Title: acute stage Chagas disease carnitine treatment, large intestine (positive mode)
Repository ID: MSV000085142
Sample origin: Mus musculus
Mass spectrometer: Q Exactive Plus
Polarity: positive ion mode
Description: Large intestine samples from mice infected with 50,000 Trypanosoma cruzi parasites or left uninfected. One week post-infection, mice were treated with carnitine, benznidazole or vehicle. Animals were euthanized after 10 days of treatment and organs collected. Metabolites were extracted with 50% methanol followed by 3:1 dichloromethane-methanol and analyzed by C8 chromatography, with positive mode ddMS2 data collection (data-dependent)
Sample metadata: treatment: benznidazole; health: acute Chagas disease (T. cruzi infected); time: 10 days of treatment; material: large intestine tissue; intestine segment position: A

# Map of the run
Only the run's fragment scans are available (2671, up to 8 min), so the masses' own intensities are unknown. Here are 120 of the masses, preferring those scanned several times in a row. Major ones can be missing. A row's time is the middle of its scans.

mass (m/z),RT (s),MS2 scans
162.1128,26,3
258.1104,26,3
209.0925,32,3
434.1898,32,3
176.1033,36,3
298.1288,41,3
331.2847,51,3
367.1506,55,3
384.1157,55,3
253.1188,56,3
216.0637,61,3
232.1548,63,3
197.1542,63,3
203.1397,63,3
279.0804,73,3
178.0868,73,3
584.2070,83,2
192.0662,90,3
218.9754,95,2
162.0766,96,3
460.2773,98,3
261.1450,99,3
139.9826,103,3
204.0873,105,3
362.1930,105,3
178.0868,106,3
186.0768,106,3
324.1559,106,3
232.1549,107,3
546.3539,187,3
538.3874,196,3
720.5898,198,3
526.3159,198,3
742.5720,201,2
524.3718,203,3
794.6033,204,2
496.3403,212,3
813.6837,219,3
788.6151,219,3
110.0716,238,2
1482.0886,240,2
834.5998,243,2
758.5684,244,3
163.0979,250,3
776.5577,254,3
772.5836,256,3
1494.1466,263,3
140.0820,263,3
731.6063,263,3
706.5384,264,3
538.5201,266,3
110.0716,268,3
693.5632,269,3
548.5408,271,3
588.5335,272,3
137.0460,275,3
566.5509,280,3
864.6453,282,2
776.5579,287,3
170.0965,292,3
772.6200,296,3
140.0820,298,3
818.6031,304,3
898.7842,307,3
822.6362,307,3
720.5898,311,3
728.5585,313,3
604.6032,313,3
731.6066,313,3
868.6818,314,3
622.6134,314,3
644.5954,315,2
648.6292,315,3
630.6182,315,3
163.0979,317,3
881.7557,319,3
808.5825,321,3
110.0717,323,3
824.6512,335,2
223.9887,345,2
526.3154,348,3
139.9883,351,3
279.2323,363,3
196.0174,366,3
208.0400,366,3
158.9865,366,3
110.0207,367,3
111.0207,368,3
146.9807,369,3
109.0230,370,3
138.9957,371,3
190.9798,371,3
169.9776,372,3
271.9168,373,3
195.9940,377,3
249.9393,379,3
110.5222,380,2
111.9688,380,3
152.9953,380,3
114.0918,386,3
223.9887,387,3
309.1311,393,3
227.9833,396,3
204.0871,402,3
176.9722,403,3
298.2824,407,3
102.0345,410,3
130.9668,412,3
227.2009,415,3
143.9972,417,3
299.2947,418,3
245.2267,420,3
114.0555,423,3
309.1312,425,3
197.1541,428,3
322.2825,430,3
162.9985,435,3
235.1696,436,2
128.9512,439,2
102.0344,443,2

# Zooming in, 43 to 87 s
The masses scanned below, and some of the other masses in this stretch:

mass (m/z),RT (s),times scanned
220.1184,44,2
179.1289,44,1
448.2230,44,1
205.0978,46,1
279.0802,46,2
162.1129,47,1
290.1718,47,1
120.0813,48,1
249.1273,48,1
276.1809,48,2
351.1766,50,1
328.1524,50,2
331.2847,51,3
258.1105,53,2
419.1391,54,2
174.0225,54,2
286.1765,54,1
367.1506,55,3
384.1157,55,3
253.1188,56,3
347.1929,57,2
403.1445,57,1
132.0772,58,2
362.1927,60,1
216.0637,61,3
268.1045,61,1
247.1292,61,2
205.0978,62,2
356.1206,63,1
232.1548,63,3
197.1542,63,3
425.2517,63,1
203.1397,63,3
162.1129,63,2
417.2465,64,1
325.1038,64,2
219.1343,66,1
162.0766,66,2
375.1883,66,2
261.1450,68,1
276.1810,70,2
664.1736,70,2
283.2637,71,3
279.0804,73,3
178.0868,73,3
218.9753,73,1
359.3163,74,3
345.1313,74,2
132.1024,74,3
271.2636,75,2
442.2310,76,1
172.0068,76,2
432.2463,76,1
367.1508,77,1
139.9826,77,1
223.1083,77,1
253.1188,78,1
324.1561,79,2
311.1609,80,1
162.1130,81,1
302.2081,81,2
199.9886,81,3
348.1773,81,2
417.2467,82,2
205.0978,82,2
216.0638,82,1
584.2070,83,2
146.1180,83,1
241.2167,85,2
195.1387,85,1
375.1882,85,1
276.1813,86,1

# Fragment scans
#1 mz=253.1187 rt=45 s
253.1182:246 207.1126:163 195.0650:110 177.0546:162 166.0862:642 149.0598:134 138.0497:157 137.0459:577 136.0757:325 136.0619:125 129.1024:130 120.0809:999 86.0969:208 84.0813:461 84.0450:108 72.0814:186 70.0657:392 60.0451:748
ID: Tentative: Ser-phe (C12H16N2O4, [M+H]+), NC(CO)C(=O)NC(Cc1ccccc1)C(=O)O, or a close isomer.
Annotated peaks: m/z 60.0451 C2H6NO+; m/z 70.0657 C4H8N+; m/z 72.0814 C4H10N+; m/z 84.0450 C4H6NO+; m/z 84.0813 C5H10N+; m/z 86.0969 C5H12N+; m/z 120.0809 C8H10N+; m/z 129.1024 C6H13N2O+; m/z 136.0757 C8H10NO+; m/z 149.0598 C9H9O2+; m/z 166.0862 C9H12NO2+; m/z 207.1126 C11H15N2O2+; m/z 253.1182 C12H17N2O4+ precursor

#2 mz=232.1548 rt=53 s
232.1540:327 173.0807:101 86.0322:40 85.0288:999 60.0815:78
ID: C11H21NO4, seen as [M+H]+: CAR 4:0.
Annotated peaks: m/z 60.0815 C3H10N+; m/z 85.0288 C4H5O2+; m/z 173.0807 C8H13O4+; m/z 232.1540 C11H22NO4+ precursor

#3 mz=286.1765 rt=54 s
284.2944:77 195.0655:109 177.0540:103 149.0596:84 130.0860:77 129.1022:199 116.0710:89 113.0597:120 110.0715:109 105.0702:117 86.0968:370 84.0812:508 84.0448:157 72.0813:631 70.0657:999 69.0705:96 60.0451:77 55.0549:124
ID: Likely formula C13H23N3O4 ([M+H]+, ion C13H24N3O4+). Confidence 0.97.
Annotated peaks: m/z 55.0549 C4H7+; m/z 60.0451 C2H6NO+; m/z 69.0705 C5H9+; m/z 70.0657 C4H8N+; m/z 72.0813 C4H10N+; m/z 84.0448 C4H6NO+; m/z 84.0812 C5H10N+; m/z 86.0968 C5H12N+; m/z 105.0702 C8H9+; m/z 110.0715 C5H8N3+; m/z 113.0597 C6H9O2+; m/z 116.0710 C5H10NO2+; m/z 129.1022 C6H13N2O+; m/z 130.0860 C6H12NO2+; m/z 149.0596 C9H9O2+

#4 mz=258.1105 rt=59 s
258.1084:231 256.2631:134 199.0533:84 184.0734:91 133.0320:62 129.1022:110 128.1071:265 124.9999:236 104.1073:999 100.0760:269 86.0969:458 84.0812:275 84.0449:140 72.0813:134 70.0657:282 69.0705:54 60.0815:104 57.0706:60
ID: Ion formula C8H21NO6P+; adduct and structure open. Confidence 0.92.
Annotated peaks: m/z 57.0706 C4H9+; m/z 60.0815 C3H10N+; m/z 69.0705 C5H9+; m/z 70.0657 C4H8N+; m/z 72.0813 C4H10N+; m/z 84.0449 C4H6NO+; m/z 84.0812 C5H10N+; m/z 86.0969 C5H12N+; m/z 100.0760 C5H10NO+; m/z 104.1073 C5H14NO+; m/z 124.9999 C2H6O4P+; m/z 128.1071 C7H14NO+; m/z 184.0734 C5H15NO4P+; m/z 258.1084 C8H21NO6P+ precursor

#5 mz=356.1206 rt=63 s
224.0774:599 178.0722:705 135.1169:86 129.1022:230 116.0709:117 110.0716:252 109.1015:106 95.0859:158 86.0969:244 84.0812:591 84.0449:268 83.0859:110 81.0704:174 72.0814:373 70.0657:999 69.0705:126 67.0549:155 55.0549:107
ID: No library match. No confident formula. Neutral losses: C5H8O4 to 224.0774. Small ions: 135.1169 C10H15+, 116.0709 C5H10NO2+, 109.1015 C8H13+, 95.0859 C7H11+, 86.0969 C5H12N+, 84.0812 C5H10N+, 84.0449 C4H6NO+, 83.0859 C6H11+, 81.0704 C6H9+, 72.0814 C4H10N+, 70.0657 C4H8N+, 69.0705 C5H9+, 67.0549 C5H7+, 55.0549 C4H7+. Commonly read as 86.0969 (leucine or isoleucine immonium), 84.0812 (lysine or pipecolate immonium), 84.0449 (glutamate or glutamine fragment), though other structures fit.

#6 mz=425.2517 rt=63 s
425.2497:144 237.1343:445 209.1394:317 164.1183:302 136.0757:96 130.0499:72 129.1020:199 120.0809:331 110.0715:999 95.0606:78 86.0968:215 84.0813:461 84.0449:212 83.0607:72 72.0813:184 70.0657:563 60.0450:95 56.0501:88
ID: Likely formula C19H32N6O5 ([M+H]+, ion C19H33N6O5+). Confidence 0.93.
Chance of each structure for C19H32N6O5 [M+H]+: CCC(C)C(NC(=O)C(NC(=O)C(N)Cc1cnc[nH]1)C(C)C)C(=O)NCC(=O)O (in silico) 0.12; CC(C)CC(NC(=O)C(NC(=O)C(N)Cc1cnc[nH]1)C(C)C)C(=O)NCC(=O)O (in silico) 0.07; something else 0.81
Annotated peaks: m/z 56.0501 C3H6N+; m/z 60.0450 C2H6NO+; m/z 70.0657 C4H8N+; m/z 72.0813 C4H10N+; m/z 83.0607 C4H7N2+; m/z 84.0449 C4H6NO+; m/z 84.0813 C5H10N+; m/z 86.0968 C5H12N+; m/z 95.0606 C5H7N2+; m/z 110.0715 C5H8N3+; m/z 120.0809 C8H10N+; m/z 129.1020 C6H13N2O+; m/z 130.0499 C5H8NO3+; m/z 136.0757 C8H10NO+; m/z 164.1183 C9H14N3+; m/z 237.1343 C11H17N4O2+; m/z 425.2497 C19H33N6O5+ precursor

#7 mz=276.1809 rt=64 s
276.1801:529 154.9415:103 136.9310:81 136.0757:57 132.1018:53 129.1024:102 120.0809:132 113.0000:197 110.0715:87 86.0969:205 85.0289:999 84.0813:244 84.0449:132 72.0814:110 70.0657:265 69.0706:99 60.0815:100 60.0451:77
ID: Fragments are those of a acylcarnitine. Mass fits CAR 6:0;O, C13H25NO5, as [M+H]+.
Annotated peaks: m/z 60.0451 C2H6NO+; m/z 60.0815 C3H10N+; m/z 69.0706 C5H9+; m/z 70.0657 C4H8N+; m/z 72.0814 C4H10N+; m/z 84.0449 C4H6NO+; m/z 84.0813 C5H10N+; m/z 85.0289 C4H5O2+; m/z 86.0969 C5H12N+; m/z 120.0809 C8H10N+; m/z 132.1018 C6H14NO2+; m/z 136.0757 C8H10NO+; m/z 276.1801 C13H26NO5+ precursor

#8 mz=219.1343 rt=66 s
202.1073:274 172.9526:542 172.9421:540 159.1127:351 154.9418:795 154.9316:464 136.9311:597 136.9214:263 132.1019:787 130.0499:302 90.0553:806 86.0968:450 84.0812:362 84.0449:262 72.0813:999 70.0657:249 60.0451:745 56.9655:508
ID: Likely formula C9H18N2O4 ([M+H]+, ion C9H19N2O4+). Confidence 0.92.
Annotated peaks: m/z 60.0451 C2H6NO+; m/z 70.0657 C4H8N+; m/z 72.0813 C4H10N+; m/z 84.0449 C4H6NO+; m/z 84.0812 C5H10N+; m/z 86.0968 C5H12N+; m/z 90.0553 C3H8NO2+; m/z 130.0499 C5H8NO3+; m/z 132.1019 C6H14NO2+; m/z 159.1127 C7H15N2O2+; m/z 202.1073 C9H16NO4+

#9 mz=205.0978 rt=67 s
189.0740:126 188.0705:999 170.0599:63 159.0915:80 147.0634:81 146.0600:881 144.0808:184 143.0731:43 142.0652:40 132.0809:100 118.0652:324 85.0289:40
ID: [M+H]+, C11H12N2O2, NC(Cc1c[nH]c2ccccc12)C(=O)O, Tryptophan [level 2].
Annotated peaks: m/z 118.0652 C8H8N+ (piece *c1c[nH]c2ccccc12); m/z 132.0809 C9H10N+ (piece *Cc1c[nH]c2ccccc12); m/z 142.0652 C10H8N+; m/z 144.0808 C10H10N+; m/z 146.0600 C9H8NO+; m/z 159.0915 C10H11N2+ tryptophan immonium; m/z 170.0599 C11H8NO+; m/z 188.0705 C11H10NO2+

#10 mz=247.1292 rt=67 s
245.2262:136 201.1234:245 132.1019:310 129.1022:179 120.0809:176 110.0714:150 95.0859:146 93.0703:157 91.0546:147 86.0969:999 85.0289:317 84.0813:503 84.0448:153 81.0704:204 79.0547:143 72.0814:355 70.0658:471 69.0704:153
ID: Likely formula C10H18N2O5 ([M+H]+, ion C10H19N2O5+). Confidence 0.98.
Chance of each structure for C10H18N2O5 [M+H]+: Asp-Ile, CCC(C)C(NC(=O)C(N)CC(=O)O)C(=O)O 0.09; aspartylleucine, CC(C)CC(NC(=O)C(N)CC(=O)O)C(=O)O 0.04; something else 0.87
Annotated peaks: m/z 69.0704 C5H9+; m/z 70.0658 C4H8N+; m/z 72.0814 C4H10N+; m/z 79.0547 C6H7+; m/z 81.0704 C6H9+; m/z 84.0448 C4H6NO+; m/z 84.0813 C5H10N+; m/z 85.0289 C4H5O2+; m/z 86.0969 C5H12N+; m/z 91.0546 C7H7+; m/z 93.0703 C7H9+; m/z 95.0859 C7H11+; m/z 120.0809 C8H10N+; m/z 129.1022 C6H13N2O+; m/z 132.1019 C6H14NO2+; m/z 201.1234 C9H17N2O3+

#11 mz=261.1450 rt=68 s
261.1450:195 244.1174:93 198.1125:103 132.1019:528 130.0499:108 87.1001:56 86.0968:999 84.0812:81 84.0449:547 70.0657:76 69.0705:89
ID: [M+H]+ of gamma-Glutamylleucine (C11H20N2O5); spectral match. CC(C)CC(NC(=O)CCC(N)C(=O)O)C(=O)O Regioisomers cannot be ruled out by MS2.
Annotated peaks: m/z 84.0449 C4H6NO+; m/z 86.0968 C5H12N+; m/z 130.0499 C5H8NO3+; m/z 132.1019 C6H14NO2+; m/z 198.1125 C10H16NO3+; m/z 244.1174 C11H18NO5+; m/z 261.1450 C11H21N2O5+ precursor

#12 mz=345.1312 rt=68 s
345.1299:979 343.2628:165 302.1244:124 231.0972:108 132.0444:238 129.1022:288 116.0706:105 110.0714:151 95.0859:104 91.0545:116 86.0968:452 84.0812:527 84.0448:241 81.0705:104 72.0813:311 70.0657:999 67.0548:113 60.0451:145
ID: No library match. Formula candidates: C15H17N6O4+, score 0.42; C14H21N2O8+, score 0.09. Small ions: 116.0706 C5H10NO2+, 110.0714 C5H8N3+, 95.0859 C7H11+, 91.0545 C7H7+, 86.0968 C5H12N+, 84.0812 C5H10N+, 84.0448 C4H6NO+, 81.0705 C6H9+, 72.0813 C4H10N+, 70.0657 C4H8N+, 67.0548 C5H7+, 60.0451 C2H6NO+. Commonly read as 110.0714 (histidine immonium), 86.0968 (leucine or isoleucine immonium), 84.0812 (lysine or pipecolate immonium), though other structures fit.

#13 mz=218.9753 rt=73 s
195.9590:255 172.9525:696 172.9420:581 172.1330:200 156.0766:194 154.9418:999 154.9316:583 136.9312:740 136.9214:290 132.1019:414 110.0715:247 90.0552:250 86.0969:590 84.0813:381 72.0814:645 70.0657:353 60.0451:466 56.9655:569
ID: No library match. No confident formula.

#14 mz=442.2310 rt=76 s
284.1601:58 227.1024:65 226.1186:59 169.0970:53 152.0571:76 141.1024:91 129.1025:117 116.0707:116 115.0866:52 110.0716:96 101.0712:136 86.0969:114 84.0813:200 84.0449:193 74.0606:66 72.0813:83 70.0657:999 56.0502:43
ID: Likely formula C19H31N5O7 ([M+H]+, ion C19H32N5O7+). Confidence 0.94.
Annotated peaks: m/z 56.0502 C3H6N+; m/z 70.0657 C4H8N+; m/z 72.0813 C4H10N+; m/z 74.0606 C3H8NO+; m/z 84.0449 C4H6NO+; m/z 84.0813 C5H10N+; m/z 86.0969 C5H12N+; m/z 101.0712 C4H9N2O+; m/z 110.0716 C5H8N3+; m/z 115.0866 C5H11N2O+; m/z 116.0707 C5H10NO2+; m/z 129.1025 C6H13N2O+; m/z 141.1024 C7H13N2O+; m/z 152.0571 C5H6N5O+; m/z 169.0970 C8H13N2O2+; m/z 226.1186 C10H16N3O3+; m/z 227.1024 C10H15N2O4+; m/z 284.1601 C13H22N3O4+

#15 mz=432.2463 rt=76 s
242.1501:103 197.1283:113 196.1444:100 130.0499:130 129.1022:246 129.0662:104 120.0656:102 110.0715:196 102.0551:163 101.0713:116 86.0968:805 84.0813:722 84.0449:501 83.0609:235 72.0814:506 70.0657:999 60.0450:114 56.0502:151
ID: Likely formula C18H33N5O7 ([M+H]+, ion C18H34N5O7+). Confidence 0.98.
Chance of each structure for C18H33N5O7 [M+H]+: CC(C)CC(NC(=O)C(N)CCC(N)=O)C(=O)NC(C)C(=O)NC(C(=O)O)C(C)O (in silico) 0.14; CCC(C)C(NC(=O)C(N)CCC(N)=O)C(=O)NC(C)C(=O)NC(C(=O)O)C(C)O (in silico) 0.04; something else 0.82
Annotated peaks: m/z 56.0502 C3H6N+; m/z 60.0450 C2H6NO+; m/z 70.0657 C4H8N+; m/z 72.0814 C4H10N+; m/z 83.0609 C4H7N2+; m/z 84.0449 C4H6NO+; m/z 84.0813 C5H10N+; m/z 86.0968 C5H12N+; m/z 101.0713 C4H9N2O+; m/z 102.0551 C4H8NO2+; m/z 110.0715 C5H8N3+; m/z 120.0656 C4H10NO3+; m/z 129.0662 C5H9N2O2+; m/z 129.1022 C6H13N2O+; m/z 130.0499 C5H8NO3+; m/z 196.1444 C10H18N3O+; m/z 197.1283 C10H17N2O2+; m/z 242.1501 C11H20N3O3+

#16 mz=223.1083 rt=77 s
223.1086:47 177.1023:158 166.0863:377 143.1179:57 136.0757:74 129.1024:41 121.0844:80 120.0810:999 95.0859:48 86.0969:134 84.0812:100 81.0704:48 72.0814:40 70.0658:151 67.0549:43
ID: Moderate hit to Glycyl-L-phenylalanine, NCC(=O)NC(Cc1ccccc1)C(=O)O; C11H14N2O3 as [M+H]+. The formula is firmer than the structure.
Annotated peaks: m/z 70.0658 C4H8N+; m/z 72.0814 C4H10N+; m/z 84.0812 C5H10N+; m/z 86.0969 C5H12N+; m/z 120.0810 C8H10N+; m/z 166.0863 C9H12NO2+; m/z 177.1023 C10H13N2O+; m/z 223.1086 C11H15N2O3+ precursor

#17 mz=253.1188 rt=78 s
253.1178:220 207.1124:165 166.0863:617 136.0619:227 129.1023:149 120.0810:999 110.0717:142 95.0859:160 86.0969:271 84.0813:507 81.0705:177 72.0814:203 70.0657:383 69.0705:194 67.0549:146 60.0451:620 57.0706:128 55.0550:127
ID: [M+H]+ of C12H16N2O4. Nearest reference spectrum Ser-phe, NC(CO)C(=O)NC(Cc1ccccc1)C(=O)O; the fit is partial, so an isomer is as likely.
Annotated peaks: m/z 57.0706 C4H9+; m/z 60.0451 C2H6NO+; m/z 69.0705 C5H9+; m/z 70.0657 C4H8N+; m/z 72.0814 C4H10N+; m/z 81.0705 C6H9+; m/z 84.0813 C5H10N+; m/z 86.0969 C5H12N+; m/z 95.0859 C7H11+; m/z 120.0810 C8H10N+; m/z 129.1023 C6H13N2O+; m/z 166.0863 C9H12NO2+; m/z 207.1124 C11H15N2O2+; m/z 253.1178 C12H17N2O4+ precursor

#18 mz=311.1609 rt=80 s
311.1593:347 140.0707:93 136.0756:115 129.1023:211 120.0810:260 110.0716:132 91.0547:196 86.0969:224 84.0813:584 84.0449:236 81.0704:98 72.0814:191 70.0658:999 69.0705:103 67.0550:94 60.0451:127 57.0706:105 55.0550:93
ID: Ion formula probably C15H23N2O5+. This spectrum alone may not be enough to confirm it. Confidence 0.65.
Annotated peaks: m/z 55.0550 C4H7+; m/z 57.0706 C4H9+; m/z 60.0451 C2H6NO+; m/z 67.0550 C5H7+; m/z 69.0705 C5H9+; m/z 70.0658 C4H8N+; m/z 72.0814 C4H10N+; m/z 81.0704 C6H9+; m/z 84.0449 C4H6NO+; m/z 84.0813 C5H10N+; m/z 86.0969 C5H12N+; m/z 91.0547 C7H7+; m/z 120.0810 C8H10N+; m/z 129.1023 C6H13N2O+; m/z 136.0756 C8H10NO+; m/z 140.0707 C7H10NO2+; m/z 311.1593 C15H23N2O5+ precursor

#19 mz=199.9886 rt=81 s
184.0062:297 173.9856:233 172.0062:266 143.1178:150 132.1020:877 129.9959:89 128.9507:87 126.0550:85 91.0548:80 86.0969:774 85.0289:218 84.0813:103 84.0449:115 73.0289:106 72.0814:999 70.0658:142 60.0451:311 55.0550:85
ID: Probably not a sample metabolite as such: iron adduct ion, FeC5H8N2O3+. This scan alone may not settle the call. Confidence 0.94.

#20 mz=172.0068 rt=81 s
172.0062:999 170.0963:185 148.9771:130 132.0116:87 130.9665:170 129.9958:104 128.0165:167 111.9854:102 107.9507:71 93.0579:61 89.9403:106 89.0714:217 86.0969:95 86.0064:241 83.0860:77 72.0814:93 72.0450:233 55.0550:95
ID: Ion formula probably C6H6NO3S+. This spectrum alone may not be enough to confirm it.

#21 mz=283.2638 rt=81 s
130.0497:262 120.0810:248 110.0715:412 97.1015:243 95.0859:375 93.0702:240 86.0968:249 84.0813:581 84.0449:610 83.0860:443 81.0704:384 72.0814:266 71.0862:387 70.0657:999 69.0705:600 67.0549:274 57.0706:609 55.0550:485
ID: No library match. No confident formula. Small ions: 97.1015 C7H13+, 95.0859 C7H11+, 83.0860 C6H11+, 81.0704 C6H9+, 72.0814 C4H10N+, 71.0862 C5H11+, 70.0657 C4H8N+, 69.0705 C5H9+, 67.0549 C5H7+, 57.0706 C4H9+, 55.0550 C4H7+. Commonly read as 70.0657 (proline immonium), though other structures fit.

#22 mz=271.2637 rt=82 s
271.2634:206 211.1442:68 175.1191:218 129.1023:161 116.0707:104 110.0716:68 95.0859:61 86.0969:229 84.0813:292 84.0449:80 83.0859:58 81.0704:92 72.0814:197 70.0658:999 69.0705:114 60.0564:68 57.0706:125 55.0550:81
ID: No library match. No confident formula. Small ions: 83.0859 C6H11+, 70.0658 C4H8N+, 69.0705 C5H9+, 57.0706 C4H9+, 55.0550 C4H7+. Commonly read as 70.0658 (proline immonium), though other structures fit.

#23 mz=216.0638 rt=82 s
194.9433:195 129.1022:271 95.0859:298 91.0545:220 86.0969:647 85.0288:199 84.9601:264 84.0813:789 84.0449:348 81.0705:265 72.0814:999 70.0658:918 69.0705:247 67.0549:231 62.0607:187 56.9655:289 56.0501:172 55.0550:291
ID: Tentatively glycerol-3-phosphoethanolamine, NCCOP(=O)(O)OCC(O)CO (C5H14NO6P, [M+H]+). This spectrum alone may not be enough to confirm it. Confidence 0.50.
Chance of each structure for C5H14NO6P [M+H]+: glycerol-3-phosphoethanolamine, NCCOP(=O)(O)OCC(O)CO 0.50; something else 0.50
Annotated peaks: m/z 55.0550 C4H7+; m/z 56.0501 C3H6N+; m/z 62.0607 C2H8NO+; m/z 67.0549 C5H7+; m/z 69.0705 C5H9+; m/z 70.0658 C4H8N+; m/z 72.0814 C4H10N+; m/z 84.0449 C4H6NO+; m/z 84.0813 C5H10N+; m/z 85.0288 C4H5O2+; m/z 86.0969 C5H12N+

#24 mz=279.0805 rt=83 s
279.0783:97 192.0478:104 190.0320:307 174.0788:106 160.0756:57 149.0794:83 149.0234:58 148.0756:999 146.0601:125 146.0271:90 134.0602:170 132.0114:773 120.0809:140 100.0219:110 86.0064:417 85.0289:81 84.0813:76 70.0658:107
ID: [M+H]+ of C13H14N2O3S, probably O=C(O)C1CSC(Cc2c[nH]c3ccc(O)cc23)N1. Confidence 0.71.
Chance of each structure for C13H14N2O3S [M+H]+: O=C(O)C1CSC(Cc2c[nH]c3ccc(O)cc23)N1 0.71; something else 0.29
Annotated peaks: m/z 70.0658 C4H8N+; m/z 84.0813 C5H10N+; m/z 85.0289 C4H5O2+; m/z 86.0064 C3H4NS+; m/z 100.0219 C4H6NS+; m/z 120.0809 C8H10N+; m/z 132.0114 C4H6NO2S+ (piece *C1NC(C(=O)O)CS1); m/z 134.0602 C8H8NO+ (piece *c1c[nH]c2ccc(O)cc12); m/z 146.0271 C5H8NO2S+ (piece *CC1NC(C(=O)O)CS1); m/z 146.0601 C9H8NO+ (piece *Cc1c[nH]c2ccc(O)cc12); m/z 148.0756 C9H10NO+ (piece *Cc1c[nH]c2ccc(O)cc12); m/z 149.0234 C8H5O3+; m/z 160.0756 C10H10NO+; m/z 174.0788 C10H10N2O+•; m/z 190.0320 C10H8NOS+; m/z 192.0478 C10H10NOS+; m/z 279.0783 C13H15N2O3S+ precursor

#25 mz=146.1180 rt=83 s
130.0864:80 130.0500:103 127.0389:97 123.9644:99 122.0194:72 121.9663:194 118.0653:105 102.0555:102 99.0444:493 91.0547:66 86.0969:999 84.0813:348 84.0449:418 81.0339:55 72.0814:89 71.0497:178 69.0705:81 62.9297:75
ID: Ion formula C7H16NO2+; adduct and structure open. Confidence 0.99.
Annotated peaks: m/z 69.0705 C5H9+; m/z 71.0497 C4H7O+; m/z 72.0814 C4H10N+; m/z 84.0449 C4H6NO+; m/z 84.0813 C5H10N+; m/z 86.0969 C5H12N+; m/z 102.0555 C4H8NO2+; m/z 130.0864 C6H12NO2+

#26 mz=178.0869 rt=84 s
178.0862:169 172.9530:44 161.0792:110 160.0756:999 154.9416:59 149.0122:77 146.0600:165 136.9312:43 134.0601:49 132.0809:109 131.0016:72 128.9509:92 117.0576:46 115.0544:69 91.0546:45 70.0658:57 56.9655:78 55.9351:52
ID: [M+H]+ of C10H11NO2, probably 5-Hydroxytryptophol, OCCc1c[nH]c2ccc(O)cc12. Confidence 0.82.
Chance of each structure for C10H11NO2 [M+H]+: 5-Hydroxytryptophol, OCCc1c[nH]c2ccc(O)cc12 0.82; something else 0.18
Annotated peaks: m/z 70.0658 C4H8N+; m/z 91.0546 C7H7+; m/z 115.0544 C9H7+; m/z 132.0809 C9H10N+; m/z 134.0601 C8H8NO+; m/z 146.0600 C9H8NO+; m/z 160.0756 C10H10NO+; m/z 178.0862 C10H12NO2+ precursor

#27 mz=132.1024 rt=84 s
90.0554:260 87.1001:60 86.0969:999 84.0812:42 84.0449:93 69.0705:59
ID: Tentatively Leucine, CC(C)CC(N)C(=O)O or a related isomer (C6H13NO2, [M+H]+). Confidence 0.65.
Annotated peaks: m/z 69.0705 C5H9+; m/z 84.0449 C4H6NO+; m/z 84.0812 C5H10N+; m/z 86.0969 C5H12N+; m/z 90.0554 C3H8NO2+

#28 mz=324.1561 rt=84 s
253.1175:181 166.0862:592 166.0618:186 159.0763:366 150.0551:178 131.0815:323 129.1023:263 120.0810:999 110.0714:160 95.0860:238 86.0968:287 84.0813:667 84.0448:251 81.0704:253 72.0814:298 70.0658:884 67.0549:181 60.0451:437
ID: Likely formula C15H21N3O5 ([M+H]+, ion C15H22N3O5+). Confidence 1.00.
Chance of each structure for C15H21N3O5 [M+H]+: Ala-Ser-Phe, CC(N)C(=O)NC(CO)C(=O)NC(Cc1ccccc1)C(=O)O 0.29; Ser-Ala-Phe, CC(NC(=O)C(N)CO)C(=O)NC(Cc1ccccc1)C(=O)O 0.08; something else 0.63
Annotated peaks: m/z 60.0451 C2H6NO+; m/z 67.0549 C5H7+; m/z 70.0658 C4H8N+; m/z 72.0814 C4H10N+; m/z 81.0704 C6H9+; m/z 84.0448 C4H6NO+; m/z 84.0813 C5H10N+; m/z 86.0968 C5H12N+; m/z 95.0860 C7H11+; m/z 110.0714 C5H8N3+; m/z 120.0810 C8H10N+; m/z 129.1023 C6H13N2O+; m/z 131.0815 C5H11N2O2+; m/z 150.0551 C8H8NO2+; m/z 159.0763 C6H11N2O3+; m/z 166.0618 C7H8N3O2+; m/z 166.0862 C9H12NO2+; m/z 253.1175 C12H17N2O4+

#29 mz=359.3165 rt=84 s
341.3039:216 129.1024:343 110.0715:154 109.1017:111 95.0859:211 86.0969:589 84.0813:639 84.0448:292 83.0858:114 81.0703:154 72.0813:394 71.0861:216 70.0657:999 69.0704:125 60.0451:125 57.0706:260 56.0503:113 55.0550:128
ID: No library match. No confident formula. Small ions: 109.1017 C8H13+, 95.0859 C7H11+, 86.0969 C5H12N+, 84.0813 C5H10N+, 84.0448 C4H6NO+, 83.0858 C6H11+, 81.0703 C6H9+, 72.0813 C4H10N+, 71.0861 C5H11+, 70.0657 C4H8N+, 69.0704 C5H9+, 60.0451 C2H6NO+, 57.0706 C4H9+, 56.0503 C3H6N+, 55.0550 C4H7+. Commonly read as 86.0969 (leucine or isoleucine immonium), 84.0813 (lysine or pipecolate immonium), 84.0448 (glutamate or glutamine fragment), though other structures fit.

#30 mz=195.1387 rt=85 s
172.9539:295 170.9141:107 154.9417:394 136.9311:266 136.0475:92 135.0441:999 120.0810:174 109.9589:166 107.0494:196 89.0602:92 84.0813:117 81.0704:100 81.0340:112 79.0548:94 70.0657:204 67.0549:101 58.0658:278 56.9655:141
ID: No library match. No confident formula. Small ions: 120.0810 C8H10N+, 89.0602 C4H9O2+, 81.0704 C6H9+, 81.0340 C5H5O+, 79.0548 C6H7+, 67.0549 C5H7+, 58.0658 C3H8N+. Commonly read as 120.0810 (phenylalanine immonium), though other structures fit.

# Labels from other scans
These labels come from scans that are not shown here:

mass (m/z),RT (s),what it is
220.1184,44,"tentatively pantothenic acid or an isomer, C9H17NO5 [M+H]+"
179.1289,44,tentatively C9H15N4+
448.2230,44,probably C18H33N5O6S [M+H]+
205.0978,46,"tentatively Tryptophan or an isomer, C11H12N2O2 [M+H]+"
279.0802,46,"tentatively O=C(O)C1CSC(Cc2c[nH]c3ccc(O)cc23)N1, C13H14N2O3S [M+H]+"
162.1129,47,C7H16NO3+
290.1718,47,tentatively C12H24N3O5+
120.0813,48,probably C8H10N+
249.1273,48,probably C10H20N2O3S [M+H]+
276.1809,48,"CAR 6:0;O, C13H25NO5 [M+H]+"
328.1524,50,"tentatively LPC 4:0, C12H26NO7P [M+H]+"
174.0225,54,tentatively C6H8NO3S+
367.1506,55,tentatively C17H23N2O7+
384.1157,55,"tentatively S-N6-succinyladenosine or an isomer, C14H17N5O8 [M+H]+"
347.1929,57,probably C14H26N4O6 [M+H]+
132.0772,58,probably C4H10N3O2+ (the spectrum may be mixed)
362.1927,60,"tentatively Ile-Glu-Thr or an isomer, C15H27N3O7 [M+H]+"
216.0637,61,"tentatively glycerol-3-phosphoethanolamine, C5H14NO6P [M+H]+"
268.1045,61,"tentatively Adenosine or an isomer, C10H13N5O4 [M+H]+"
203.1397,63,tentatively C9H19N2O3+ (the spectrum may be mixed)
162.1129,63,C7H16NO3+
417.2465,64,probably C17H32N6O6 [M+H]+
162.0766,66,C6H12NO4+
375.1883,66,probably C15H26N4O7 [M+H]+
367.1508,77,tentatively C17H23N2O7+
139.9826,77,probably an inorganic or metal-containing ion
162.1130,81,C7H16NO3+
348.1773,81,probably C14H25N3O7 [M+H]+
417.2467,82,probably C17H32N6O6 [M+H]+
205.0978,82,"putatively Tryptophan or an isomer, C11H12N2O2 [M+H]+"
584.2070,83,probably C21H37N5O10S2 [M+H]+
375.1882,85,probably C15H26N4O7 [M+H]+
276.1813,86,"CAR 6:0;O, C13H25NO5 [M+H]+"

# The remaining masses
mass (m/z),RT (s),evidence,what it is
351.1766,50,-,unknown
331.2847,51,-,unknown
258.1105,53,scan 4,C8H21NO6P+
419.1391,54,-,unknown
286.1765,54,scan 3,probably C13H23N3O4 [M+H]+
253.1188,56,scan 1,"tentatively Ser-phe or an isomer, C12H16N2O4 [M+H]+"
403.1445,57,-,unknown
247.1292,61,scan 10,probably C10H18N2O5 [M+H]+
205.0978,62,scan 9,"putatively Tryptophan, C11H12N2O2 [M+H]+"
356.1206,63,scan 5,unknown
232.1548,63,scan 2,"putatively CAR 4:0, C11H21NO4 [M+H]+"
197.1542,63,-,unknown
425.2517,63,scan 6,probably C19H32N6O5 [M+H]+
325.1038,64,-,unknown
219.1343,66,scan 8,probably C9H18N2O4 [M+H]+
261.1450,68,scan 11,"putatively gamma-Glutamylleucine or an isomer, C11H20N2O5 [M+H]+"
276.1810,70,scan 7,"CAR 6:0;O, C13H25NO5 [M+H]+"
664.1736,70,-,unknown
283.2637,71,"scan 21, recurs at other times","unknown (perhaps background, or a peak's tail)"
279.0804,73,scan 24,"likely O=C(O)C1CSC(Cc2c[nH]c3ccc(O)cc23)N1, C13H14N2O3S [M+H]+"
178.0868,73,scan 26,"likely 5-Hydroxytryptophol, C10H11NO2 [M+H]+"
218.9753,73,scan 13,unknown
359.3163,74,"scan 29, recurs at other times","unknown (perhaps background, or a peak's tail)"
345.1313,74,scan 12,unknown
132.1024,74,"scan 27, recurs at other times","tentatively Leucine or an isomer, C6H13NO2 [M+H]+ (perhaps background, or a peak's tail)"
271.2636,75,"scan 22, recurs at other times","unknown (perhaps background, or a peak's tail)"
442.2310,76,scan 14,probably C19H31N5O7 [M+H]+
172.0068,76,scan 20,tentatively C6H6NO3S+
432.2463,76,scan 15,probably C18H33N5O7 [M+H]+
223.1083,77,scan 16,"tentatively Glycyl-L-phenylalanine or an isomer, C11H14N2O3 [M+H]+"
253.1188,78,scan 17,"tentatively Ser-phe or an isomer, C12H16N2O4 [M+H]+"
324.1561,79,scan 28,probably C15H21N3O5 [M+H]+
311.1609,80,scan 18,tentatively C15H23N2O5+
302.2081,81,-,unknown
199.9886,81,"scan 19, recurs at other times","probably an iron adduct ion (perhaps background, or a peak's tail)"
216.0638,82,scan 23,"tentatively glycerol-3-phosphoethanolamine, C5H14NO6P [M+H]+"
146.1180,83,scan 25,C7H16NO2+
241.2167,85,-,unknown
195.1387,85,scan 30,unknown